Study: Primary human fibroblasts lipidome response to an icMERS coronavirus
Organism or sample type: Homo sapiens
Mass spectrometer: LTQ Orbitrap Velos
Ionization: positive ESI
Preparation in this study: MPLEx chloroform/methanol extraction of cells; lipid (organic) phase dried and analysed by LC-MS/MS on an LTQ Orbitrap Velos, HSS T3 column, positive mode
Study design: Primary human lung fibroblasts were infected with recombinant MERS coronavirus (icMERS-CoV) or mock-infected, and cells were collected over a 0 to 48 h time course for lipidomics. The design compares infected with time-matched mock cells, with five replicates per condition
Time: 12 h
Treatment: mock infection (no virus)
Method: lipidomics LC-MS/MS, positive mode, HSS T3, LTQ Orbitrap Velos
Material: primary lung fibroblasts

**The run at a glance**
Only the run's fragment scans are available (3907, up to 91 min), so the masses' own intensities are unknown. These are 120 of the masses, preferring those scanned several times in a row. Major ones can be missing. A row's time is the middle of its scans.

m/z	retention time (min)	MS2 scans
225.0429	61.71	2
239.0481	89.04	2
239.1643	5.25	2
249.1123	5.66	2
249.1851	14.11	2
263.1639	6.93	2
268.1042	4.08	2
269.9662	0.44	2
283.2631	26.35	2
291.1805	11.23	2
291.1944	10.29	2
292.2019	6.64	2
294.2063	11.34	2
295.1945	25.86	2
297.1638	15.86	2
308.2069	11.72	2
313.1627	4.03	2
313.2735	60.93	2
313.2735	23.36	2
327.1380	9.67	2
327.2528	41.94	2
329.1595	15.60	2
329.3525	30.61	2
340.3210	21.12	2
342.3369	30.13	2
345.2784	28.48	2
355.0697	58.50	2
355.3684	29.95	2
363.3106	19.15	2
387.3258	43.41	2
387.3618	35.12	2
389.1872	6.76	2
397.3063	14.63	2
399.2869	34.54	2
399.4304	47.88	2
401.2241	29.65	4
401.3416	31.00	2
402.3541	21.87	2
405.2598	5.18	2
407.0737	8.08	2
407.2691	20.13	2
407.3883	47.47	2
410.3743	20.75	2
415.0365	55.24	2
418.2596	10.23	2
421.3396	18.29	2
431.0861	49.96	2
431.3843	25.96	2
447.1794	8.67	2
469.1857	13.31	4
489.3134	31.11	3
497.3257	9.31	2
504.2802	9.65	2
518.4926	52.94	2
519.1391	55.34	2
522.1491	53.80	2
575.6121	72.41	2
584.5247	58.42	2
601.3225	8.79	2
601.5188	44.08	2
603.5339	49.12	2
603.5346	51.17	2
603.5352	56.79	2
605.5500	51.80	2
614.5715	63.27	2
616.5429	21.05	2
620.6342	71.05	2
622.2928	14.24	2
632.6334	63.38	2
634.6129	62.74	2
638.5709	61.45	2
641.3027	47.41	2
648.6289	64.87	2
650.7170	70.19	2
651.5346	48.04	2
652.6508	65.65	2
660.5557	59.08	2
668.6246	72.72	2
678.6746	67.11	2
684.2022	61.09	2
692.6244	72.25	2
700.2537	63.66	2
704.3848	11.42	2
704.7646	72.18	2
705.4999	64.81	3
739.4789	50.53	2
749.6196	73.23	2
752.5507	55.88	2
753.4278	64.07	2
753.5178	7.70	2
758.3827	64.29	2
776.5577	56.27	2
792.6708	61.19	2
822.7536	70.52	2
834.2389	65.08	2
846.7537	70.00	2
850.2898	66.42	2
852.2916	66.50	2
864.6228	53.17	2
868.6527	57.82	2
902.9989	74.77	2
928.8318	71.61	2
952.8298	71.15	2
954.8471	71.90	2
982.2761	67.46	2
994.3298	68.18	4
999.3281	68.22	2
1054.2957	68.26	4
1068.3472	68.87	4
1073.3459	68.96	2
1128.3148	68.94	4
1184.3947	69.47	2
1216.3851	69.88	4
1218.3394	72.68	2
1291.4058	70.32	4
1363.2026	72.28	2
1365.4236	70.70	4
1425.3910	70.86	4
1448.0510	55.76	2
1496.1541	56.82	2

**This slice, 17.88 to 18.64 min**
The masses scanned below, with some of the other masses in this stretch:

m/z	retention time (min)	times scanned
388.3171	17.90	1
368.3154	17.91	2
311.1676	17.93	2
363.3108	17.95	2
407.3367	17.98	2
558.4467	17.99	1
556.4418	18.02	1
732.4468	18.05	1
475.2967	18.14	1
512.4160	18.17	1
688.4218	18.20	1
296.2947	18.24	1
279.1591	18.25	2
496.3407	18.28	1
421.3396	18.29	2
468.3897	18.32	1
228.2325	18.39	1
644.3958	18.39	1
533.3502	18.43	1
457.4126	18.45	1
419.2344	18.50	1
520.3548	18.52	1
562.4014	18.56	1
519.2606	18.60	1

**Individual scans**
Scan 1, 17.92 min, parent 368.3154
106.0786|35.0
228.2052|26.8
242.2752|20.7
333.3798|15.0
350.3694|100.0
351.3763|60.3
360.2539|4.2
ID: Ion formula probably C22H42NO3+. A better scan would help confirm this. Some main peaks are unassigned, so the spectrum may be mixed.

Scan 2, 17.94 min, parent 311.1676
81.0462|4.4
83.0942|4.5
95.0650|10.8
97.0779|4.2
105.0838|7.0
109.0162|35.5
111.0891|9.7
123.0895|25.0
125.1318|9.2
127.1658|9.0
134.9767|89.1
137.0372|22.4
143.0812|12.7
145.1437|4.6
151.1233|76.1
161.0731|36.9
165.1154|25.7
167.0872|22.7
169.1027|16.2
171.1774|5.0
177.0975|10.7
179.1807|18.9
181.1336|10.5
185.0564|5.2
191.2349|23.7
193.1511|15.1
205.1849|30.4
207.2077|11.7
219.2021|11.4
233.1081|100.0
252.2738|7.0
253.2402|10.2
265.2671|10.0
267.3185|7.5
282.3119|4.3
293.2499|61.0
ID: Small ions: 151.1233 C9H15N2+, 143.0812 C6H11N2O2+, 125.1318 C9H17+.

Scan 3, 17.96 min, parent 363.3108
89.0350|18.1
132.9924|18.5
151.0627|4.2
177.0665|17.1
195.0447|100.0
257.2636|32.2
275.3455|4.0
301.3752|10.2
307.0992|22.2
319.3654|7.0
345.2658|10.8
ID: Composition C20H43O5+; not identified further. A better scan would help confirm this. Some main peaks are unassigned, so the spectrum may be mixed.

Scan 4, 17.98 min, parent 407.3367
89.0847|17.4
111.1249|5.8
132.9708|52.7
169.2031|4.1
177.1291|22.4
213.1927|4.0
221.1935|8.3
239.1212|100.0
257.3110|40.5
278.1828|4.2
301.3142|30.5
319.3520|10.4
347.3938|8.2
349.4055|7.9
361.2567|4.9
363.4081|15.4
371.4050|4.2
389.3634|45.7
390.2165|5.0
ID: Composition C22H47O6+; not identified further. A better scan would help confirm this. Some main peaks are unassigned, so the spectrum may be mixed.

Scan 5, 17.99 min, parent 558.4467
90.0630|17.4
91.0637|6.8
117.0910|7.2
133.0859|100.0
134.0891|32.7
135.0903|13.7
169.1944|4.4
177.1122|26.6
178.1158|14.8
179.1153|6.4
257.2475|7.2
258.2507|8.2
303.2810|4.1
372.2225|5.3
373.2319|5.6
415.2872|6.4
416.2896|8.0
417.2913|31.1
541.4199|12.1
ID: Losses from the precursor: NH3 to 541.4199. Small ions: 133.0859 C6H13O3+, 117.0910 C6H13O2+.

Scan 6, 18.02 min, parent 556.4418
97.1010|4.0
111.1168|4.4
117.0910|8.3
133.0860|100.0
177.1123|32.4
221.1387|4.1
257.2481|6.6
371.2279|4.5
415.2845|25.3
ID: [M+NH4]+ of C28H58O9; a weak lead is Octaethylene glycol monododecyl ether, CCCCCCCCCCCCOCCOCCOCCOCCOCCOCCOCCOCCO or something close to it. (p = 0.59).
Peak formulas, by exact mass: 97.1010: C7H13+ | 111.1168: C8H15+ | 117.0910: C6H13O2+ | 133.0860: C6H13O3+ | 177.1123: C8H17O4+ | 221.1387: C10H21O5+ | 257.2481: C16H33O2+ | 371.2279: C16H35O9+ (C12H27N lost)

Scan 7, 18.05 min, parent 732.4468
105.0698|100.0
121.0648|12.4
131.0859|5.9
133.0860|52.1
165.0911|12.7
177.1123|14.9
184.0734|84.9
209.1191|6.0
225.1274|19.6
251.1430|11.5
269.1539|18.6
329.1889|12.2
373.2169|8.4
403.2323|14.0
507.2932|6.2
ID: Formula candidates: C44H62NO8+ 0.31. Small ions: 133.0860 C6H13O3+, 131.0859 C10H11+, 121.0648 C8H9O+, 105.0698 C8H9+.

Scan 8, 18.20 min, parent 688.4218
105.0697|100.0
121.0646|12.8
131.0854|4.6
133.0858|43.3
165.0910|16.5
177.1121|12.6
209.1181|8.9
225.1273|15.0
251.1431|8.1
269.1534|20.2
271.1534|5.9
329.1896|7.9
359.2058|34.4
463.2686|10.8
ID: Formula candidates: C42H58NO7+ 0.20. Small ions: 133.0858 C6H13O3+, 105.0697 C8H9+.

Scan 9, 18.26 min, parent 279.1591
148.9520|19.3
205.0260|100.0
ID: Composition C16H23O4+; not identified further. A better scan would help confirm this. Some main peaks are unassigned, so the spectrum may be mixed.

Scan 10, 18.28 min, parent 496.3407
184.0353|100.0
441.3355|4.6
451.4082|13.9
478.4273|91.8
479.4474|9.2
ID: Ion formula probably C24H51NO7P+. A better scan would help confirm this. Some main peaks are unassigned, so the spectrum may be mixed.

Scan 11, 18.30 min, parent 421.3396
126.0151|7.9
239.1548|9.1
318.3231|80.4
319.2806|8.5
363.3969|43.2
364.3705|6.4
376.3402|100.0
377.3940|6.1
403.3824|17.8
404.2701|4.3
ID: Ion formula probably C23H46N2NaO3+. A better scan would help confirm this.

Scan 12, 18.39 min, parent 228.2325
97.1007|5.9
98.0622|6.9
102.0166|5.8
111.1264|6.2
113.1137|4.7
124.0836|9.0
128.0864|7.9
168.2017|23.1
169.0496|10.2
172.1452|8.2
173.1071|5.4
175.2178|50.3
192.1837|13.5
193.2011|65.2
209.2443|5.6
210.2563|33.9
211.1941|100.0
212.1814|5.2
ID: Ion formula probably C14H30NO+. A better scan would help confirm this. Some main peaks are unassigned, so the spectrum may be mixed.

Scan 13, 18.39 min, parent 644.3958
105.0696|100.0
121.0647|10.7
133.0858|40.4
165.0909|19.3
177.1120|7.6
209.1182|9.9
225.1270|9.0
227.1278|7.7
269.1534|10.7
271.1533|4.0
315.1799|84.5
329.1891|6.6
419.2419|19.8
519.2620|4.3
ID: Formula candidates: C40H54NO6+ 0.13. Small ions: 133.0858 C6H13O3+, 121.0647 C8H9O+, 105.0696 C8H9+.

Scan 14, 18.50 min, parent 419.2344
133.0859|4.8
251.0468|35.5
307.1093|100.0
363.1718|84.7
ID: [M+H]+ of C24H35O4P; a weak lead is CC(C)(C)c1ccc(OP(=O)(O)Oc2ccccc2C(C)(C)C)c(C(C)(C)C)c1 or something close to it. (p = 0.50). Class: Organic phosphoric acids and derivatives.
Peak formulas, by exact mass: 251.0468: C12H12O4P+ (C12H24 lost) | 307.1093: C16H20O4P+ (C8H16 lost) | 363.1718: C20H28O4P+ (C4H8 lost)
Structure candidates for C24H35O4P [M+H]+, most likely first: CC(C)(C)c1ccc(OP(=O)(O)Oc2ccccc2C(C)(C)C)c(C(C)(C)C)c1: 11% | CC(C)(C)c1ccc(OP(=O)(O)Oc2ccc(C(C)(C)C)cc2C(C)(C)C)cc1 (in silico): 5% | not listed: 84%

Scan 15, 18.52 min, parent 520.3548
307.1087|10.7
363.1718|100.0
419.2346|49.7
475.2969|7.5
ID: Likely formula C30H47O4P ([M+NH4]+, ion C30H51NO4P+). (p = 0.75).
Peak formulas, by exact mass: 307.1087: C16H20O4P+ | 363.1718: C20H28O4P+ (C10H23N lost) | 419.2346: C24H36O4P+ (C6H15N lost) | 475.2969: C28H44O4P+ (C2H7N lost)
Structure candidates for C30H47O4P [M+NH4]+, most likely first: bis(2,4-ditert-butylphenyl) ethyl phosphate, CCOP(=O)(Oc1ccc(C(C)(C)C)cc1C(C)(C)C)Oc1ccc(C(C)(C)C)cc1C(C)(C)C: 39% | not listed: 61%

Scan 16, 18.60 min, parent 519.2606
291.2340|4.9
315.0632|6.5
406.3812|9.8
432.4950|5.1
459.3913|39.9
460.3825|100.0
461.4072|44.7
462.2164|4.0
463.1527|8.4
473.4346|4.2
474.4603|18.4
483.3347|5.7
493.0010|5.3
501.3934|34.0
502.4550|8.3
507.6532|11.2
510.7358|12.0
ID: Ion formula probably C24H40N4NaO5S+. Another ion of the same compound would help confirm this.

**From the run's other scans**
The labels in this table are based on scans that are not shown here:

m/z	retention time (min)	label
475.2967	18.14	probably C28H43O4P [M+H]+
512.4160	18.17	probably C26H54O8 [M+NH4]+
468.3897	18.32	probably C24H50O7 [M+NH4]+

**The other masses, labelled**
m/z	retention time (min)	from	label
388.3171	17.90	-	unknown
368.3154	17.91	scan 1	tentatively C22H42NO3+ (the spectrum may be mixed)
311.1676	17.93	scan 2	unknown
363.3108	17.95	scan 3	probably C20H43O5+ (the spectrum may be mixed)
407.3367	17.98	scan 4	probably C22H47O6+ (the spectrum may be mixed)
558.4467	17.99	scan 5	unknown
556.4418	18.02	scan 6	tentatively Octaethylene glycol monododecyl ether or an isomer, C28H58O9 [M+NH4]+, usually a lab contaminant
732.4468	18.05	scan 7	unknown
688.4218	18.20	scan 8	unknown
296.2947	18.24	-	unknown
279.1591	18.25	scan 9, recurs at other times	probably C16H23O4+ (the spectrum may be mixed) (perhaps background, or a peak's tail)
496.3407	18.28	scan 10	tentatively C24H51NO7P+ (the spectrum may be mixed)
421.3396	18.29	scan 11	tentatively C23H46N2NaO3+
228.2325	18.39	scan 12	tentatively C14H30NO+ (the spectrum may be mixed)
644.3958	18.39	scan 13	unknown
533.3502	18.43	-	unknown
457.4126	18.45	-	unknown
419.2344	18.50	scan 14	tentatively CC(C)(C)c1ccc(OP(=O)(O)Oc2ccccc2C(C)(C)C)c(C(C)(C)C)c1 or an isomer, C24H35O4P [M+H]+, usually a lab contaminant
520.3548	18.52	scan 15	probably C30H47O4P [M+NH4]+
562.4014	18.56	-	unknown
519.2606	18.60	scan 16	tentatively C24H40N4NaO5S+